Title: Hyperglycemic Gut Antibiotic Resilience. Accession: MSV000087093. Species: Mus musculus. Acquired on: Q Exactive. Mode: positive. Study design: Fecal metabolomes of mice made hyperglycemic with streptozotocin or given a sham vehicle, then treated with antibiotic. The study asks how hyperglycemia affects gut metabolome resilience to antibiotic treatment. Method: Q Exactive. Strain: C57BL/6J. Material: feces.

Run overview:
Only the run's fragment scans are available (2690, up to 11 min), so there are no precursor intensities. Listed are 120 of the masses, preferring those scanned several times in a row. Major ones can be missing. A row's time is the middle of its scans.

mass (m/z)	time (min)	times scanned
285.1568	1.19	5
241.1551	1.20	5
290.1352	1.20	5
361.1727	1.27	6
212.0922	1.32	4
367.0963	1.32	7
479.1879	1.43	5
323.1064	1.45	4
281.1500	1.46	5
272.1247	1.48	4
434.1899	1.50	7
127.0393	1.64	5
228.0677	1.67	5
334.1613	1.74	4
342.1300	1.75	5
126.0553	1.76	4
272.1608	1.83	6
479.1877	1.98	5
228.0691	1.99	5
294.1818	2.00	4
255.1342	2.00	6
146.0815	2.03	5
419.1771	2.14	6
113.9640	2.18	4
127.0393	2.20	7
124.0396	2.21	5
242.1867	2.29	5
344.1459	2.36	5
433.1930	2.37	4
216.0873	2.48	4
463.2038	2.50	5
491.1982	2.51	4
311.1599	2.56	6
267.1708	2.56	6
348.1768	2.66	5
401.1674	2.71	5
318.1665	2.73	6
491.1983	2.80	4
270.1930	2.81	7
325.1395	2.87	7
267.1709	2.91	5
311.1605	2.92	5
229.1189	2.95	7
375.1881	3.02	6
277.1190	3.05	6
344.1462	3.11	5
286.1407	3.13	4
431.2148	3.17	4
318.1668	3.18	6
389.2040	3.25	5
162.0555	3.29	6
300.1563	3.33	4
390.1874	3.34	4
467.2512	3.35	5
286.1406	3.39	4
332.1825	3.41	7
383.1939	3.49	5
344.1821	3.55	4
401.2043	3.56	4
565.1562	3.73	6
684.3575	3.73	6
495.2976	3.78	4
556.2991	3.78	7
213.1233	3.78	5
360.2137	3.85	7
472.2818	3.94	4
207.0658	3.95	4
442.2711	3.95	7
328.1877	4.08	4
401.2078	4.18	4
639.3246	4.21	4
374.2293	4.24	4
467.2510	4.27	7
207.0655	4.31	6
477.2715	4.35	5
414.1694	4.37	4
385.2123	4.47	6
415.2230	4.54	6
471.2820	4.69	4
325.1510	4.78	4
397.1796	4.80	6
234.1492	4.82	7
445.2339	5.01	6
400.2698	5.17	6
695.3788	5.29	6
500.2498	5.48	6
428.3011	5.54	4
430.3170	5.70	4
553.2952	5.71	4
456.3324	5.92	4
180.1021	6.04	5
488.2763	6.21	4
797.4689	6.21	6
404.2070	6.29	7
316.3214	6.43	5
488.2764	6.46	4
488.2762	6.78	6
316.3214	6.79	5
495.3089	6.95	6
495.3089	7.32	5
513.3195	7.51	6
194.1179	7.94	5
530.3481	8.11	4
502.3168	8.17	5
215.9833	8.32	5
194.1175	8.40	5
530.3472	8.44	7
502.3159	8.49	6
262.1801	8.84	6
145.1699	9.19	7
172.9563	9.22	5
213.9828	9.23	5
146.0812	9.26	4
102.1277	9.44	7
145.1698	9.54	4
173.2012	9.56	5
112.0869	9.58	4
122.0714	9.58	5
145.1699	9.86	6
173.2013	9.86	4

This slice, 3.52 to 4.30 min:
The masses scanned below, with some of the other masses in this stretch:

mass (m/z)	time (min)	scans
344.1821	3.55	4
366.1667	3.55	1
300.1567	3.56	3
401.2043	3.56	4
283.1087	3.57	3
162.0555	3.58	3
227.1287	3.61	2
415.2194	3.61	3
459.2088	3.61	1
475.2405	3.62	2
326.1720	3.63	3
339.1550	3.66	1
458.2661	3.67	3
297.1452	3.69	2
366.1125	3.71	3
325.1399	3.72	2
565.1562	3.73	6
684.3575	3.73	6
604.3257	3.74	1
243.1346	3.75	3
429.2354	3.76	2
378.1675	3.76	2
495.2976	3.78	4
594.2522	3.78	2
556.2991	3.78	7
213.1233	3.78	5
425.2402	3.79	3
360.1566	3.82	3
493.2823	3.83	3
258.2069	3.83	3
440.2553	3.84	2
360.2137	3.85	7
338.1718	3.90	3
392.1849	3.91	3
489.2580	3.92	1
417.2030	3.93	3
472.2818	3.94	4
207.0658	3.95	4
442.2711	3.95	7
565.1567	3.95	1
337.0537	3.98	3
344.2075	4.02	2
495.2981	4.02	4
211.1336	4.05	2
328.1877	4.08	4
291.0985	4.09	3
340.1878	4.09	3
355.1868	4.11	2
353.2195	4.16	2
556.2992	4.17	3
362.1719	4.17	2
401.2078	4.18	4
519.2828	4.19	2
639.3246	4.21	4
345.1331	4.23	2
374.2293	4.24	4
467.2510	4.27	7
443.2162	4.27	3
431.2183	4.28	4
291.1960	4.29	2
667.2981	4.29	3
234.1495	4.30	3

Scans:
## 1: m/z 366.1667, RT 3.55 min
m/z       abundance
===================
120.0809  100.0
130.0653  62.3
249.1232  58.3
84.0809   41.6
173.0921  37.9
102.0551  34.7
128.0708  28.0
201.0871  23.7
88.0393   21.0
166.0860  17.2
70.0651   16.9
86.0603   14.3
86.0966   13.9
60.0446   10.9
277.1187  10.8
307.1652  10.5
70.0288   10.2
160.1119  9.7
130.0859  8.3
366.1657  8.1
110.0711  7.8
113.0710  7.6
Likely formula C17H23N3O6 ([M+H]+, ion C17H24N3O6+). (p = 0.99).
Assigned peaks:
- m/z 60.0446 C2H6NO+
- m/z 70.0288 C3H4NO+
- m/z 70.0651 C4H8N+
- m/z 84.0809 C5H10N+
- m/z 86.0603 C4H8NO+
- m/z 86.0966 C5H12N+
- m/z 88.0393 C3H6NO2+
- m/z 102.0551 C4H8NO2+
- m/z 110.0711 C5H8N3+
- m/z 113.0710 C5H9N2O+
- m/z 120.0809 C8H10N+
- m/z 128.0708 C6H10NO2+
- m/z 130.0653 C9H8N+
- m/z 130.0859 C6H12NO2+
- m/z 160.1119 C11H14N+
- m/z 166.0860 C9H12NO2+
- m/z 173.0921 C7H13N2O3+
- m/z 201.0871 C8H13N2O4+
- m/z 249.1232 C13H17N2O3+
- m/z 277.1187 C14H17N2O4+ loss of C3H7NO2
- m/z 307.1652 C16H23N2O4+ loss of CHNO2
- m/z 366.1657 precursor

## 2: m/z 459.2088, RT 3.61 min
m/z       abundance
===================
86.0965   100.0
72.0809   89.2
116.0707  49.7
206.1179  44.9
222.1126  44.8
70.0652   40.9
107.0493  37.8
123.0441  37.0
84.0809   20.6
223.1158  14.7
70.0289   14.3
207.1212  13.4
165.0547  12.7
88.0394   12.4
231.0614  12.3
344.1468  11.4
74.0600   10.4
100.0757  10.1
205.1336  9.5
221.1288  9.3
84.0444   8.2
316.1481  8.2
Likely formula C19H30N4O9 ([M+H]+, ion C19H31N4O9+). A better scan would help confirm this. (p = 0.91).
Assigned peaks:
- m/z 70.0289 C3H4NO+
- m/z 70.0652 C4H8N+
- m/z 72.0809 C4H10N+
- m/z 74.0600 C3H8NO+
- m/z 84.0444 C4H6NO+
- m/z 84.0809 C5H10N+
- m/z 86.0965 C5H12N+
- m/z 88.0394 C3H6NO2+
- m/z 100.0757 C5H10NO+
- m/z 107.0493 C7H7O+
- m/z 116.0707 C5H10NO2+
- m/z 123.0441 C7H7O2+
- m/z 165.0547 C9H9O3+
- m/z 205.1336 C12H17N2O+
- m/z 206.1179 C12H16NO2+
- m/z 221.1288 C12H17N2O2+
- m/z 222.1126 C12H16NO3+
- m/z 231.0614 C8H11N2O6+

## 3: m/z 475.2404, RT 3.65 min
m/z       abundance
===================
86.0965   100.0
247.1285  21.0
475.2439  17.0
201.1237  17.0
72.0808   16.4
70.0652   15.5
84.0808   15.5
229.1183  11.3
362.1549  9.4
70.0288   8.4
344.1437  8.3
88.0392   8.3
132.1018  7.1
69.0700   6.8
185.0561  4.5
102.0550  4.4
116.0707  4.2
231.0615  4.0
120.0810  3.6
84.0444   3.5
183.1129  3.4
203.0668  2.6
Likely formula C20H34N4O9 ([M+H]+, ion C20H35N4O9+). (p = 0.99). Class: Polypeptides.
Assigned peaks:
- m/z 69.0700 C5H9+
- m/z 70.0288 C3H4NO+
- m/z 70.0652 C4H8N+
- m/z 72.0808 C4H10N+
- m/z 84.0808 C5H10N+
- m/z 86.0965 C5H12N+
- m/z 88.0392 C3H6NO2+
- m/z 102.0550 C4H8NO2+
- m/z 116.0707 C5H10NO2+
- m/z 132.1018 C6H14NO2+
- m/z 185.0561 C7H9N2O4+
- m/z 201.1237 C9H17N2O3+
- m/z 229.1183 C10H17N2O4+
- m/z 247.1285 C10H19N2O5+
- m/z 362.1549 C14H24N3O8+
- m/z 475.2439 precursor

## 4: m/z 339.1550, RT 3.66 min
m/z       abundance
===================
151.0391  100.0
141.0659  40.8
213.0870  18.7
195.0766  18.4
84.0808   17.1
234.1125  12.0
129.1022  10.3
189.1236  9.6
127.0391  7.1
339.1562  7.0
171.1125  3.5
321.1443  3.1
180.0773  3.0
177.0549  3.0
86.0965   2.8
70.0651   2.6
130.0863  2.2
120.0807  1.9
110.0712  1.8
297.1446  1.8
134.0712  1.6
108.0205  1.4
Likely formula C16H22N2O6 ([M+H]+, ion C16H23N2O6+). (p = 1.00). Class: Carboxylic acids and derivatives.
Possible structures for C16H22N2O6 [M+H]+ (probability):
- COc1cccc(C(=O)NCCCCC(NC(C)=O)C(=O)O)c1O (in silico) (6%)
- COc1cc(C(=O)NCCCCC(NC(C)=O)C(=O)O)ccc1O (in silico) (5%)
- COc1ccc(O)c(C(=O)NCCCCC(NC(C)=O)C(=O)O)c1 (in silico) (5%)
- not listed (84%)
Assigned peaks:
- m/z 84.0808 C5H10N+
- m/z 127.0391 C6H7O3+
- m/z 129.1022 C6H13N2O+
- m/z 141.0659 C6H9N2O2+
- m/z 151.0391 C8H7O3+
- m/z 189.1236 C8H17N2O3+
- m/z 195.0766 C9H11N2O3+
- m/z 213.0870 C9H13N2O4+
- m/z 234.1125 C13H16NO3+
- m/z 339.1562 precursor

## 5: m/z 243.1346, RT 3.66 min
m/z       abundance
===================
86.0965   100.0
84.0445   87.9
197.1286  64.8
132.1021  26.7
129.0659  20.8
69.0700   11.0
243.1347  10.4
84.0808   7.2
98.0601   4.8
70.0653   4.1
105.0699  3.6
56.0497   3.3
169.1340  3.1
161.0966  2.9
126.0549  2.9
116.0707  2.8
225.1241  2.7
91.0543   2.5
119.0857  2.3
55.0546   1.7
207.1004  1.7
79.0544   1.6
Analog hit: Pyroglutamylvaline | CC(C)C(NC(=O)C1CCC(=O)N1)C(=O)O | [M+H]+ | delta +14.0157 | +CH2. Ion C11H19N2O4+, neutral C11H18N2O4. Probably one more CH2 (methylated form or homolog); the site is not known. Treat the relationship as a lead only.
Assigned peaks:
- m/z 55.0546 C4H7+
- m/z 56.0497 C3H6N+
- m/z 69.0700 C5H9+
- m/z 70.0653 C4H8N+
- m/z 84.0445 C4H6NO+
- m/z 84.0808 C5H10N+
- m/z 86.0965 C5H12N+
- m/z 98.0601 C5H8NO+
- m/z 116.0707 C5H10NO2+
- m/z 119.0857 C9H11+
- m/z 129.0659 C5H9N2O2+
- m/z 132.1021 C6H14NO2+
- m/z 169.1340 C9H17N2O+ loss of C2H2O3
- m/z 197.1286 C10H17N2O2+ loss of CH2O2
- m/z 225.1241 C11H17N2O3+ loss of H2O
- m/z 243.1347 precursor

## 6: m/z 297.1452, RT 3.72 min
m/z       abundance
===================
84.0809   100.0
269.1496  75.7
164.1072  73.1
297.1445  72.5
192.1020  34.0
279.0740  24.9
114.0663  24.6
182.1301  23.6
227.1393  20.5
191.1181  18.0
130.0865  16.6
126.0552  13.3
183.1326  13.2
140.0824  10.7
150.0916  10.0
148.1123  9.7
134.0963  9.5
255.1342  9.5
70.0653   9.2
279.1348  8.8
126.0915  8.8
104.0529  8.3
Ion formula probably C14H21N2O5+. (p = 0.78).
Assigned peaks:
- m/z 70.0653 C4H8N+
- m/z 84.0809 C5H10N+
- m/z 126.0552 C6H8NO2+
- m/z 126.0915 C7H12NO+
- m/z 130.0865 C6H12NO2+
- m/z 134.0963 C9H12N+
- m/z 148.1123 C10H14N+
- m/z 150.0916 C9H12NO+
- m/z 164.1072 C10H14NO+
- m/z 191.1181 C11H15N2O+
- m/z 192.1020 C11H14NO2+
- m/z 227.1393 C11H19N2O3+ loss of C3H2O2
- m/z 255.1342 C12H19N2O4+ loss of C2H2O
- m/z 269.1496 C13H21N2O4+ loss of CO
- m/z 279.1348 C14H19N2O4+ loss of H2O
- m/z 297.1445 precursor

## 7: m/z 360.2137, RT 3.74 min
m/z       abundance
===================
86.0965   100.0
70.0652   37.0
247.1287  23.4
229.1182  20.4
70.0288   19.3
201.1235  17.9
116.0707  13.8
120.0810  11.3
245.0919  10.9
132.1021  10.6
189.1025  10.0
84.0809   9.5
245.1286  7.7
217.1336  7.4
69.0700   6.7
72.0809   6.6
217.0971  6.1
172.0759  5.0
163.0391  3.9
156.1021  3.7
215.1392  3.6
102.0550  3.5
Likely formula C16H29N3O6 ([M+H]+, ion C16H30N3O6+). (p = 0.96).
Possible structures for C16H29N3O6 [M+H]+ (probability):
- Ile-Asp-Ile, CCC(C)C(N)C(=O)NC(CC(=O)O)C(=O)NC(C(=O)O)C(C)CC (13%)
- Leu-Asp-Ile, CCC(C)C(NC(=O)C(CC(=O)O)NC(=O)C(N)CC(C)C)C(=O)O (8%)
- Ile-Asp-Leu, CCC(C)C(N)C(=O)NC(CC(=O)O)C(=O)NC(CC(C)C)C(=O)O (6%)
- Leu-Asp-Leu, CC(C)CC(N)C(=O)NC(CC(=O)O)C(=O)NC(CC(C)C)C(=O)O (6%)
- not listed (67%)
Assigned peaks:
- m/z 69.0700 C5H9+
- m/z 70.0288 C3H4NO+
- m/z 70.0652 C4H8N+
- m/z 72.0809 C4H10N+
- m/z 84.0809 C5H10N+
- m/z 86.0965 C5H12N+
- m/z 116.0707 C5H10NO2+
- m/z 120.0810 C8H10N+
- m/z 132.1021 C6H14NO2+
- m/z 172.0759 C11H10NO+
- m/z 189.1025 C11H13N2O+
- m/z 201.1235 C9H17N2O3+
- m/z 217.1336 C13H17N2O+
- m/z 229.1182 C10H17N2O4+
- m/z 245.1286 C14H17N2O2+
- m/z 247.1287 C10H19N2O5+

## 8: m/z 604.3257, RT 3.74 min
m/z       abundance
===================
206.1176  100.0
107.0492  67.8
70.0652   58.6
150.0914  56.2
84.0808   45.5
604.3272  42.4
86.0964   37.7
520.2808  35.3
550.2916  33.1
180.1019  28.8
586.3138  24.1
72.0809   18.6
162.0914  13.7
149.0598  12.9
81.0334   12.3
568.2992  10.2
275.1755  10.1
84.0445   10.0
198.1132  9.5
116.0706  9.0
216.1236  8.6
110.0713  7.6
Ion formula probably C31H46N3O9+. (p = 0.59).
Possible structures for C31H45N3O9 [M+H]+ (probability):
- O=C(CCc1ccc(O)cc1)NCCCN(CCCCNCC(=O)C(O)C(O)C(O)CO)C(=O)CCc1ccc(O)cc1 (in silico) (14%)
- not listed (86%)
Assigned peaks:
- m/z 70.0652 C4H8N+
- m/z 72.0809 C4H10N+
- m/z 81.0334 C5H5O+
- m/z 84.0445 C4H6NO+
- m/z 84.0808 C5H10N+
- m/z 86.0964 C5H12N+
- m/z 107.0492 C7H7O+
- m/z 110.0713 C5H8N3+
- m/z 116.0706 C5H10NO2+
- m/z 149.0598 C9H9O2+
- m/z 150.0914 C9H12NO+
- m/z 162.0914 C10H12NO+
- m/z 180.1019 C10H14NO2+
- m/z 198.1132 C10H16NO3+
- m/z 206.1176 C12H16NO2+
- m/z 216.1236 C10H18NO4+
- m/z 275.1755 C16H23N2O2+
- m/z 520.2808 C30H38N3O5+
- m/z 550.2916 C31H40N3O6+ loss of 3 H2O
- m/z 586.3138 C31H44N3O8+ loss of H2O
- m/z 604.3272 precursor

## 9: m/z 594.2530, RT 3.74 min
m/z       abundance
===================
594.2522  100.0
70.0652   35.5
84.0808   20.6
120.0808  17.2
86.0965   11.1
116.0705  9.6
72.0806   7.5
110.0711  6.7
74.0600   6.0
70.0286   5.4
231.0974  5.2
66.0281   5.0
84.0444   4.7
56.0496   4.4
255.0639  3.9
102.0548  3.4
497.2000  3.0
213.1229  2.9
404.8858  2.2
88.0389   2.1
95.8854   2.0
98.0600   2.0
Ion formula probably C25H41KN5O9+. Another ion of the same compound would help confirm this. (p = 0.54).
Assigned peaks:
- m/z 56.0496 C3H6N+
- m/z 70.0286 C3H4NO+
- m/z 70.0652 C4H8N+
- m/z 72.0806 C4H10N+
- m/z 74.0600 C3H8NO+
- m/z 84.0444 C4H6NO+
- m/z 84.0808 C5H10N+
- m/z 86.0965 C5H12N+
- m/z 88.0389 C3H6NO2+
- m/z 98.0600 C5H8NO+
- m/z 102.0548 C4H8NO2+
- m/z 110.0711 C5H8N3+
- m/z 116.0705 C5H10NO2+
- m/z 120.0808 C8H10N+
- m/z 213.1229 C10H17N2O3+
- m/z 231.0974 C9H15N2O5+
- m/z 497.2000 C20H34KN4O8+ loss of C5H7NO
- m/z 594.2522 precursor

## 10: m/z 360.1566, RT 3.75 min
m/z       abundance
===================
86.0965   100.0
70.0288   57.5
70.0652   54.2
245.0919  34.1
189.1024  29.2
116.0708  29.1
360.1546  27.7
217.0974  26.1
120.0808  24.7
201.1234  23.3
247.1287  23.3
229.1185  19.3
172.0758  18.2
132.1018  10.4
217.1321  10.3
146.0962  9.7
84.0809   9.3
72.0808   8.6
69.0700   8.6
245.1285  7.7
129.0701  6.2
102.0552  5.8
Ion formula probably C18H22N3O5+. Another ion of the same compound would help confirm this. (p = 0.63).
Assigned peaks:
- m/z 69.0700 C5H9+
- m/z 70.0288 C3H4NO+
- m/z 70.0652 C4H8N+
- m/z 72.0808 C4H10N+
- m/z 84.0809 C5H10N+
- m/z 86.0965 C5H12N+
- m/z 102.0552 C4H8NO2+
- m/z 116.0708 C5H10NO2+
- m/z 120.0808 C8H10N+
- m/z 129.0701 C10H9+
- m/z 132.1018 C6H14NO2+
- m/z 146.0962 C10H12N+
- m/z 172.0758 C11H10NO+
- m/z 189.1024 C11H13N2O+
- m/z 201.1234 C9H17N2O3+
- m/z 217.0974 C12H13N2O2+
- m/z 229.1185 C10H17N2O4+
- m/z 245.0919 C13H13N2O3+
- m/z 245.1285 C14H17N2O2+
- m/z 360.1546 precursor

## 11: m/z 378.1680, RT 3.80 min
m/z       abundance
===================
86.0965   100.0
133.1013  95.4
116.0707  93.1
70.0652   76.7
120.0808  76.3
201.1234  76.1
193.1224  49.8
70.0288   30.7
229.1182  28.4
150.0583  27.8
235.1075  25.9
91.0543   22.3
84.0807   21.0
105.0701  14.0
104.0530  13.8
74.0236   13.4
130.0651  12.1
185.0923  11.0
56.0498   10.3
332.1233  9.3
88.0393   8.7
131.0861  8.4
[M+H]+ of C18H23N3O6; a weak lead is Asp-Phe-Pro, NC(CC(=O)O)C(=O)NC(Cc1ccccc1)C(=O)N1CCCC1C(=O)O or something close to it. (p = 0.68).
Assigned peaks:
- m/z 56.0498 C3H6N+
- m/z 70.0288 C3H4NO+
- m/z 70.0652 C4H8N+
- m/z 74.0236 C2H4NO2+
- m/z 84.0807 C5H10N+
- m/z 86.0965 C5H12N+
- m/z 88.0393 C3H6NO2+
- m/z 91.0543 C7H7+
- m/z 105.0701 C8H9+
- m/z 116.0707 C5H10NO2+
- m/z 120.0808 C8H10N+
- m/z 130.0651 C9H8N+
- m/z 131.0861 C10H11+
- m/z 133.1013 C10H13+
- m/z 185.0923 C8H13N2O3+
- m/z 193.1224 C12H17O2+
- m/z 201.1234 C9H17N2O3+
- m/z 229.1182 C10H17N2O4+
- m/z 235.1075 C12H15N2O3+
- m/z 332.1233 C16H18N3O5+ loss of C2H6O

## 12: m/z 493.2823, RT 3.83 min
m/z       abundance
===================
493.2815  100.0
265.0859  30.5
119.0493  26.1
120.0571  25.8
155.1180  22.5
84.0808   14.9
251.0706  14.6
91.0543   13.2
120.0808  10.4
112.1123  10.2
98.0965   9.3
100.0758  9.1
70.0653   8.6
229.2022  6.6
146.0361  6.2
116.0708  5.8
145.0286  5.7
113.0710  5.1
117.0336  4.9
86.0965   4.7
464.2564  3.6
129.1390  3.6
Likely formula C28H36N4O4 ([M+H]+, ion C28H37N4O4+). (p = 0.76).
Possible structures for C28H36N4O4 [M+H]+ (probability):
- O=C1C2c3cc(ccc3OC2c2ccc(O)cc2)C2CC(O)=NCCCN1CCCCNCCCN2 (24%)
- O=C1CC2NCCCNCCCCN(CCCN1)C(=O)C=Cc1ccc(O)c(c1)Oc1ccc2cc1 (20%)
- O=C1CC2NCCCNCCCCN(CCCN1)C(=O)C1c3c(cccc32)OC1c1ccc(O)cc1 (6%)
- O=C1CC2NCCCCNCCCN(CCCN1)C(=O)C1c3cc2ccc3OC1c1ccc(O)cc1 (3%)
- not listed (47%)
Assigned peaks:
- m/z 70.0653 C4H8N+
- m/z 84.0808 C5H10N+
- m/z 86.0965 C5H12N+
- m/z 91.0543 C7H7+
- m/z 98.0965 C6H12N+
- m/z 100.0758 C5H10NO+
- m/z 112.1123 C7H14N+
- m/z 113.0710 C5H9N2O+
- m/z 116.0708 C5H10NO2+
- m/z 117.0336 C8H5O+
- m/z 119.0493 C8H7O+
- m/z 120.0571 C8H8O+•
- m/z 120.0808 C8H10N+
- m/z 129.1390 C7H17N2+
- m/z 145.0286 C9H5O2+
- m/z 146.0361 C9H6O2+•
- m/z 155.1180 C8H15N2O+
- m/z 229.2022 C11H25N4O+
- m/z 251.0706 C16H11O3+
- m/z 265.0859 C17H13O3+
- m/z 464.2564 C27H34N3O4+ loss of CH3N
- m/z 493.2815 precursor

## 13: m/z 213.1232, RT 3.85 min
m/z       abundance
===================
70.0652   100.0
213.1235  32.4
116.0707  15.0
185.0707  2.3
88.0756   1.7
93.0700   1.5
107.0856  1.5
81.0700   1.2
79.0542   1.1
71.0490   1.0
[M+H]+ of C10H16N2O3; a weak lead is Pro-Pro, O=C(O)C1CCCN1C(=O)C1CCCN1 or something close to it. (p = 0.58). Class: Carboxylic acids and derivatives.
Assigned peaks:
- m/z 70.0652 C4H8N+
- m/z 116.0707 C5H10NO2+ loss of C5H7NO
- m/z 213.1235 precursor

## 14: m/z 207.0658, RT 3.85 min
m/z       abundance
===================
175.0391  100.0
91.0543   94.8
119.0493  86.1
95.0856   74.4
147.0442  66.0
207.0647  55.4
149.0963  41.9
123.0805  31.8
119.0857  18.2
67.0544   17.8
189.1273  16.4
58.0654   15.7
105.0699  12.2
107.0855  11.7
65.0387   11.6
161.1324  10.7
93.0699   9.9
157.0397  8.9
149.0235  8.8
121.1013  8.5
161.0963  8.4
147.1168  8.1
[M+H-H2O]+ of C11H12O5, probably Sinapic acid, COc1cc(C=CC(=O)O)cc(OC)c1O. (p = 0.79). Class: Cinnamic acids and derivatives.
Possible structures for C11H12O5 [M+H-H2O]+ (probability):
- Sinapic acid, COc1cc(C=CC(=O)O)cc(OC)c1O (79%)
- not listed (21%)
Assigned peaks:
- m/z 65.0387 C5H5+
- m/z 67.0544 C5H7+
- m/z 91.0543 C7H7+ benzyl/tropylium
- m/z 93.0699 C7H9+
- m/z 105.0699 C8H9+
- m/z 107.0855 C8H11+ loss of C3O4
- m/z 119.0493 C8H7O+ loss of C3H4O3
- m/z 119.0857 C9H11+ loss of C2O4
- m/z 123.0805 C8H11O+ loss of C3O3
- m/z 147.0442 C9H7O2+ coumaroyl acylium
- m/z 149.0235 C8H5O3+ loss of C3H6O
- m/z 175.0391 C10H7O3+ loss of CH4O
- m/z 207.0647 precursor

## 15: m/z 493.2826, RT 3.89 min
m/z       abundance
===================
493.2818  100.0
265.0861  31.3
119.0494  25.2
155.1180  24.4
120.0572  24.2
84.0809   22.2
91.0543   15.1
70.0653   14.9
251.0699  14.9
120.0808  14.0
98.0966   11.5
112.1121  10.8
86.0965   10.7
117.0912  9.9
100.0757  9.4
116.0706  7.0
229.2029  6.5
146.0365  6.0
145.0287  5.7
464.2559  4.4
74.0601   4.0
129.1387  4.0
Likely formula C28H36N4O4 ([M+H]+, ion C28H37N4O4+). (p = 0.74).
Possible structures for C28H36N4O4 [M+H]+ (probability):
- O=C1C2c3cc(ccc3OC2c2ccc(O)cc2)C2CC(O)=NCCCN1CCCCNCCCN2 (24%)
- O=C1CC2NCCCNCCCCN(CCCN1)C(=O)C=Cc1ccc(O)c(c1)Oc1ccc2cc1 (20%)
- O=C1CC2NCCCNCCCCN(CCCN1)C(=O)C1c3c(cccc32)OC1c1ccc(O)cc1 (6%)
- O=C1CC2NCCCCNCCCN(CCCN1)C(=O)C1c3cc2ccc3OC1c1ccc(O)cc1 (3%)
- not listed (47%)
Assigned peaks:
- m/z 70.0653 C4H8N+
- m/z 74.0601 C3H8NO+
- m/z 84.0809 C5H10N+
- m/z 86.0965 C5H12N+
- m/z 91.0543 C7H7+
- m/z 98.0966 C6H12N+
- m/z 100.0757 C5H10NO+
- m/z 112.1121 C7H14N+
- m/z 116.0706 C5H10NO2+
- m/z 117.0912 C6H13O2+
- m/z 119.0494 C8H7O+
- m/z 120.0572 C8H8O+•
- m/z 120.0808 C8H10N+
- m/z 129.1387 C7H17N2+
- m/z 145.0287 C9H5O2+
- m/z 146.0365 C9H6O2+•
- m/z 155.1180 C8H15N2O+
- m/z 229.2029 C11H25N4O+
- m/z 251.0699 C16H11O3+
- m/z 265.0861 C17H13O3+
- m/z 464.2559 C27H34N3O4+ loss of CH3N
- m/z 493.2818 precursor

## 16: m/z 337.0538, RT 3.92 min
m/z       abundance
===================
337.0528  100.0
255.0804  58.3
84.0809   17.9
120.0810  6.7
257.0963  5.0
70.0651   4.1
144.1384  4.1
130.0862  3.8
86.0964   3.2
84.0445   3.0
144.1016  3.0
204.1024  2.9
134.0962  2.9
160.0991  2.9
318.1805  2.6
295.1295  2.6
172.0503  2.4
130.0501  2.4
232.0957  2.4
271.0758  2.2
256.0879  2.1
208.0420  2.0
Low-mass fragments fit 130.0862 C6H12NO2+, 120.0810 C8H10N+, 86.0964 C5H12N+, 84.0809 C5H10N+, 84.0445 C4H6NO+, 70.0651 C4H8N+. Often a marker: 84.0809 (lysine or pipecolate immonium); isomers are possible.

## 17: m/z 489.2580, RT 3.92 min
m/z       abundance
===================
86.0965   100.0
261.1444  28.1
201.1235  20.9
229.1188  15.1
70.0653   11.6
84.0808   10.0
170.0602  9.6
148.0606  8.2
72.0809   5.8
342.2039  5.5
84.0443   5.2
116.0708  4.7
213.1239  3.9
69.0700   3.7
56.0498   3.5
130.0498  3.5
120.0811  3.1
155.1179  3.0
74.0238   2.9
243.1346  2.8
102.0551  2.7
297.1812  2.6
Likely formula C21H36N4O9 ([M+H]+, ion C21H37N4O9+). A better scan would help confirm this. (p = 0.87).
Assigned peaks:
- m/z 70.0653 C4H8N+
- m/z 72.0809 C4H10N+
- m/z 84.0443 C4H6NO+
- m/z 84.0808 C5H10N+
- m/z 86.0965 C5H12N+
- m/z 116.0708 C5H10NO2+
- m/z 148.0606 C5H10NO4+
- m/z 170.0602 C11H8NO+
- m/z 201.1235 C9H17N2O3+
- m/z 229.1188 C10H17N2O4+
- m/z 261.1444 C11H21N2O5+

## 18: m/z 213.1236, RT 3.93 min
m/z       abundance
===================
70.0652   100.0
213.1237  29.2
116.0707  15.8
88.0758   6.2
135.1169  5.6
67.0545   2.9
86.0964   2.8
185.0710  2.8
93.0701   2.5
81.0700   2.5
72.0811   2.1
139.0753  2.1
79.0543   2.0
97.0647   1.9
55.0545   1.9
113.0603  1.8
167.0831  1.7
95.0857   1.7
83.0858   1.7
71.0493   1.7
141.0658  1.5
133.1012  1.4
[M+H]+ of C10H16N2O3; a weak lead is Pro-Pro, O=C(O)C1CCCN1C(=O)C1CCCN1 or something close to it. (p = 0.57). Class: Carboxylic acids and derivatives.
Assigned peaks:
- m/z 70.0652 C4H8N+
- m/z 88.0758 C4H10NO+
- m/z 116.0707 C5H10NO2+ loss of C5H7NO
- m/z 213.1237 precursor

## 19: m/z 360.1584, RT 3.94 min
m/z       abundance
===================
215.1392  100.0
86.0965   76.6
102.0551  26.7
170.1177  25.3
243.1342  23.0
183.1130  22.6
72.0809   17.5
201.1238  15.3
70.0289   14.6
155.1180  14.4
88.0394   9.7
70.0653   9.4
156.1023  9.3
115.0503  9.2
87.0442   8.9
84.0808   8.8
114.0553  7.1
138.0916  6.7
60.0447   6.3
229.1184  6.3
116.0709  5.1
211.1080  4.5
Low-mass fragments fit 170.1177 C9H16NO2+, 156.1023 C8H14NO2+, 155.1180 C8H15N2O+, 138.0916 C8H12NO+, 116.0709 C5H10NO2+, 115.0503 C4H7N2O2+, 114.0553 C5H8NO2+, 102.0551 C4H8NO2+, 88.0394 C3H6NO2+, 87.0442 C4H7O2+, 86.0965 C5H12N+, 84.0808 C5H10N+, 72.0809 C4H10N+, 70.0653 C4H8N+, 70.0289 C3H4NO+, 60.0447 C2H6NO+. Often a marker: 86.0965 (leucine or isoleucine immonium); isomers are possible.

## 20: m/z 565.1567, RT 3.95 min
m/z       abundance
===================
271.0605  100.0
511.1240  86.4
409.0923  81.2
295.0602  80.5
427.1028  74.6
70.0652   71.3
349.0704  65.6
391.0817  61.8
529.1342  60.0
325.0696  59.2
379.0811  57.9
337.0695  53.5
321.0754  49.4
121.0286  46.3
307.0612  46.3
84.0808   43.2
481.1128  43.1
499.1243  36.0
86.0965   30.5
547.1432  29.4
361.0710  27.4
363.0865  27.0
Mass differences fit 2 H2O to 529.1342, 3 H2O to 511.1240. Low-mass fragments fit 86.0965 C5H12N+, 84.0808 C5H10N+, 70.0652 C4H8N+. Often a marker: 86.0965 (leucine or isoleucine immonium), 84.0808 (lysine or pipecolate immonium), 70.0652 (proline immonium); isomers are possible. Formula candidates: C27H25N4O10+ 0.11.

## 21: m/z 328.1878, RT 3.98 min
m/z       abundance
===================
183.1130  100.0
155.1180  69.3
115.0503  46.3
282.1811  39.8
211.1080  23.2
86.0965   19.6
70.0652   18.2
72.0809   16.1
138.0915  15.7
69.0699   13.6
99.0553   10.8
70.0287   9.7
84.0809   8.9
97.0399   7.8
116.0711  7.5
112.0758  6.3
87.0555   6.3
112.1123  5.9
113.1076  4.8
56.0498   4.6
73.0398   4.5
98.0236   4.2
Ion formula probably C15H26N3O5+. (p = 0.77).
Assigned peaks:
- m/z 56.0498 C3H6N+
- m/z 69.0699 C5H9+
- m/z 70.0287 C3H4NO+
- m/z 70.0652 C4H8N+
- m/z 72.0809 C4H10N+
- m/z 73.0398 C2H5N2O+
- m/z 84.0809 C5H10N+
- m/z 86.0965 C5H12N+
- m/z 87.0555 C3H7N2O+
- m/z 97.0399 C4H5N2O+
- m/z 98.0236 C4H4NO2+
- m/z 99.0553 C4H7N2O+
- m/z 112.0758 C6H10NO+
- m/z 112.1123 C7H14N+
- m/z 113.1076 C6H13N2+
- m/z 115.0503 C4H7N2O2+
- m/z 116.0711 C5H10NO2+
- m/z 138.0915 C8H12NO+
- m/z 155.1180 C8H15N2O+
- m/z 183.1130 C9H15N2O2+
- m/z 211.1080 C10H15N2O3+
- m/z 282.1811 C14H24N3O3+ loss of CH2O2

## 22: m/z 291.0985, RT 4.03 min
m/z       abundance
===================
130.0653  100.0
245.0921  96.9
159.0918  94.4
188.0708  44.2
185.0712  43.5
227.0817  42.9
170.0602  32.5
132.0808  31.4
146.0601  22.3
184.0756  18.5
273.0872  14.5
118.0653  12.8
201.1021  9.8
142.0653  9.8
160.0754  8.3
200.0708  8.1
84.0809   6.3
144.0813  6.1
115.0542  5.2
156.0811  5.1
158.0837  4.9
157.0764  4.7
Tentatively Malonyltryptophan, O=C(O)CC(=O)NC(Cc1c[nH]c2ccccc12)C(=O)O (C14H14N2O5, [M+H]+). (p = 0.68).
Possible structures for C14H14N2O5 [M+H]+ (probability):
- Malonyltryptophan, O=C(O)CC(=O)NC(Cc1c[nH]c2ccccc12)C(=O)O (68%)
- not listed (32%)
Assigned peaks:
- m/z 84.0809 C5H10N+
- m/z 115.0542 C9H7+
- m/z 118.0653 C8H8N+
- m/z 130.0653 C9H8N+
- m/z 132.0808 C9H10N+
- m/z 142.0653 C10H8N+
- m/z 144.0813 C10H10N+
- m/z 146.0601 C9H8NO+
- m/z 156.0811 C11H10N+
- m/z 157.0764 C10H9N2+
- m/z 159.0918 C10H11N2+
- m/z 160.0754 C10H10NO+
- m/z 170.0602 C11H8NO+
- m/z 184.0756 C12H10NO+
- m/z 185.0712 C11H9N2O+
- m/z 188.0708 C11H10NO2+
- m/z 200.0708 C12H10NO2+ loss of C2H5NO3
- m/z 201.1021 C12H13N2O+ loss of C2H2O4
- m/z 227.0817 C13H11N2O2+ loss of CH2O2 + H2O
- m/z 245.0921 C13H13N2O3+ loss of CH2O2
- m/z 273.0872 C14H13N2O4+ loss of H2O

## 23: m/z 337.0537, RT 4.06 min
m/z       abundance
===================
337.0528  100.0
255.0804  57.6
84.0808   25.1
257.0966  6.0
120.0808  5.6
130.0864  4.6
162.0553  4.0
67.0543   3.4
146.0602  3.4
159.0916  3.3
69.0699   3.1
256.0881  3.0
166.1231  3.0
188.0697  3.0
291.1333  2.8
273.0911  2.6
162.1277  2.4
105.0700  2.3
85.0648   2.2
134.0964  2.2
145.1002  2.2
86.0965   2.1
Mass differences fit SO3 to 257.0966. Low-mass fragments fit 130.0864 C6H12NO2+, 120.0808 C8H10N+, 84.0808 C5H10N+, 69.0699 C5H9+, 67.0543 C5H7+. Often a marker: 84.0808 (lysine or pipecolate immonium); isomers are possible.

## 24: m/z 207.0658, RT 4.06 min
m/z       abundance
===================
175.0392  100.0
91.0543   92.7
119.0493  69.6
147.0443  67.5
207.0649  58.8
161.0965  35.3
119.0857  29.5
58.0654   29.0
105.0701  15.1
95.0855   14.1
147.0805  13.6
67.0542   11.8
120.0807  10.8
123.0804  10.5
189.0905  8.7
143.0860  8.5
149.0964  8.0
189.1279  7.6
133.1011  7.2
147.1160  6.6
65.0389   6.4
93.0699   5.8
Mass differences fit CH4O to 175.0392, C2H4O2 to 147.0443. Low-mass fragments fit 119.0857 C9H11+, 105.0701 C8H9+, 93.0699 C7H9+, 91.0543 C7H7+, 67.0542 C5H7+, 65.0389 C5H5+, 58.0654 C3H8N+. Often a marker: 91.0543 (benzyl or tropylium); isomers are possible.

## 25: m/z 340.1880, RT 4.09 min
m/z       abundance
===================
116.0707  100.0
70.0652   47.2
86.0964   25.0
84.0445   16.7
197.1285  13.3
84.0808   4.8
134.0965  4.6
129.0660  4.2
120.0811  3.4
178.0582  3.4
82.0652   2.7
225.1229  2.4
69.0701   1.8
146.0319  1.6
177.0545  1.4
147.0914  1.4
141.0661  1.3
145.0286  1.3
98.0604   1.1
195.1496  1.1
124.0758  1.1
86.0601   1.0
[M+H]+ of C16H25N3O5; a weak lead is CCC(C)C(NC(=O)C1CCC(=O)N1)C(=O)N1CCCC1C(=O)O or something close to it. (p = 0.59).
Assigned peaks:
- m/z 70.0652 C4H8N+
- m/z 84.0445 C4H6NO+
- m/z 84.0808 C5H10N+
- m/z 86.0964 C5H12N+
- m/z 116.0707 C5H10NO2+
- m/z 129.0660 C5H9N2O2+
- m/z 134.0965 C9H12N+
- m/z 197.1285 C10H17N2O2+

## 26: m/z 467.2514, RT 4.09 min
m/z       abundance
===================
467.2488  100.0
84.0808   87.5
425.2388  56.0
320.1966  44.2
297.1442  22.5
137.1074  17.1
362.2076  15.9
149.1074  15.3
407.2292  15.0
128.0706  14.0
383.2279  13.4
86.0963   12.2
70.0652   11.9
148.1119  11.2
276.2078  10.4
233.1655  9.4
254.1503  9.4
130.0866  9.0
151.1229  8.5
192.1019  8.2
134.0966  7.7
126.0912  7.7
Ion formula probably C22H35N4O7+. A better scan would help confirm this. (p = 0.84).
Assigned peaks:
- m/z 70.0652 C4H8N+
- m/z 84.0808 C5H10N+
- m/z 86.0963 C5H12N+
- m/z 126.0912 C7H12NO+
- m/z 128.0706 C6H10NO2+
- m/z 130.0866 C6H12NO2+
- m/z 134.0966 C9H12N+
- m/z 137.1074 C8H13N2+
- m/z 148.1119 C10H14N+
- m/z 149.1074 C9H13N2+
- m/z 151.1229 C9H15N2+
- m/z 192.1019 C11H14NO2+
- m/z 233.1655 C14H21N2O+
- m/z 254.1503 C12H20N3O3+
- m/z 276.2078 C16H26N3O+
- m/z 297.1442 C14H21N2O5+
- m/z 320.1966 C17H26N3O3+
- m/z 362.2076 C19H28N3O4+
- m/z 383.2279 C18H31N4O5+ loss of C4H4O2
- m/z 407.2292 C20H31N4O5+ loss of C2H4O2
- m/z 425.2388 C20H33N4O6+ loss of C2H2O
- m/z 467.2488 precursor

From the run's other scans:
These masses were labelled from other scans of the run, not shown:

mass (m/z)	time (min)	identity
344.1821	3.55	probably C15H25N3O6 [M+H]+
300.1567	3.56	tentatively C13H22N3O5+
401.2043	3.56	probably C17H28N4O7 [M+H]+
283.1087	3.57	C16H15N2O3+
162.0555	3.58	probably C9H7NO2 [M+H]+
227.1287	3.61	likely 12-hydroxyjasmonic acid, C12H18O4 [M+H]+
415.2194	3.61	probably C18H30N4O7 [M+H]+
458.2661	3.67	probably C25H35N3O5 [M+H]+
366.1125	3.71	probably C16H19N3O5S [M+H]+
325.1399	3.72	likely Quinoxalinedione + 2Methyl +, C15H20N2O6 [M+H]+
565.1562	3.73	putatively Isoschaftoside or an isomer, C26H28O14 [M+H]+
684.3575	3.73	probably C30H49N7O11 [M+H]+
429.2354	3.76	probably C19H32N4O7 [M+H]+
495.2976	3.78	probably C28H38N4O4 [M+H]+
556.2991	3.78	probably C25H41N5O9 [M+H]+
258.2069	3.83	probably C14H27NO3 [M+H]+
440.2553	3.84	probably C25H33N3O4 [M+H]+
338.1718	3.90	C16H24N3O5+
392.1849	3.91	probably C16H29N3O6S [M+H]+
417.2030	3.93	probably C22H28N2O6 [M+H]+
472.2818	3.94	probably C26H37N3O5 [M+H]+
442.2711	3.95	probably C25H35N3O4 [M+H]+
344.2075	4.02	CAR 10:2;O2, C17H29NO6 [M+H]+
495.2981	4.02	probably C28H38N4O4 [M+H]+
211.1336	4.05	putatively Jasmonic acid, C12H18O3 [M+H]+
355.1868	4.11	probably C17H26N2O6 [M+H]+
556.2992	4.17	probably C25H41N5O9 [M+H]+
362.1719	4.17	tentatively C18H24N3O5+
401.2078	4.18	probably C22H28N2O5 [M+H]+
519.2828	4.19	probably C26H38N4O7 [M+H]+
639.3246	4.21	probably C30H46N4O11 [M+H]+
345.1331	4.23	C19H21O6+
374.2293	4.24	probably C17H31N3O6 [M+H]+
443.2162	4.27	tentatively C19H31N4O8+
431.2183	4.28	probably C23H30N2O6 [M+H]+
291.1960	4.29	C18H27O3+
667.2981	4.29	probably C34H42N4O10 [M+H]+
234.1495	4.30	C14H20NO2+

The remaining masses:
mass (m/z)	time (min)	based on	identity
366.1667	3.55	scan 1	probably C17H23N3O6 [M+H]+
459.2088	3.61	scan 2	probably C19H30N4O9 [M+H]+
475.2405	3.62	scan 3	probably C20H34N4O9 [M+H]+
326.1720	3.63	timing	probably [M+H-H2O]+ of the molecule that gives 344.1821 (C15H25N3O6)
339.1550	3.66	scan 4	probably C16H22N2O6 [M+H]+
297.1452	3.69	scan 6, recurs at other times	tentatively C14H21N2O5+ (perhaps background, or a peak's tail)
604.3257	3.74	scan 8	tentatively C31H46N3O9+
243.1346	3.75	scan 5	probably C11H18N2O4 [M+H]+
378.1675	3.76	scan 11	tentatively Asp-Phe-Pro or an isomer, C18H23N3O6 [M+H]+
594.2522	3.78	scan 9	tentatively C25H41KN5O9+
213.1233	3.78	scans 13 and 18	tentatively Pro-Pro or an isomer, C10H16N2O3 [M+H]+
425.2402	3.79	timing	probably [2M+H]+ of the molecule that gives 213.1233 (tentatively Pro-Pro or an isomer)
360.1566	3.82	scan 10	tentatively C18H22N3O5+
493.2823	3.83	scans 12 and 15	probably C28H36N4O4 [M+H]+
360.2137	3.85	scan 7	probably C16H29N3O6 [M+H]+
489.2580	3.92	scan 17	probably C21H36N4O9 [M+H]+
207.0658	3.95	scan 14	likely Sinapic acid, C11H12O5 [M+H-H2O]+
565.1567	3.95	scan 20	unknown
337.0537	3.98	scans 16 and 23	unknown
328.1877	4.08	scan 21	tentatively C15H26N3O5+
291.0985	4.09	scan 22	tentatively Malonyltryptophan, C14H14N2O5 [M+H]+
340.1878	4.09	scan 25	tentatively CCC(C)C(NC(=O)C1CCC(=O)N1)C(=O)N1CCCC1C(=O)O or an isomer, C16H25N3O5 [M+H]+
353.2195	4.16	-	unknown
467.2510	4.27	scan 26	tentatively C22H35N4O7+

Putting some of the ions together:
- At 3.55 min, 2 masses probably come from one molecule, C15H25N3O6: 344.1821 [M+H]+ and 326.1720 [M+H-H2O]+.
- At 3.78 min, 2 masses probably come from one molecule, tentatively Pro-Pro or an isomer (C10H16N2O3): 213.1233 [M+H]+ and 425.2402 [2M+H]+.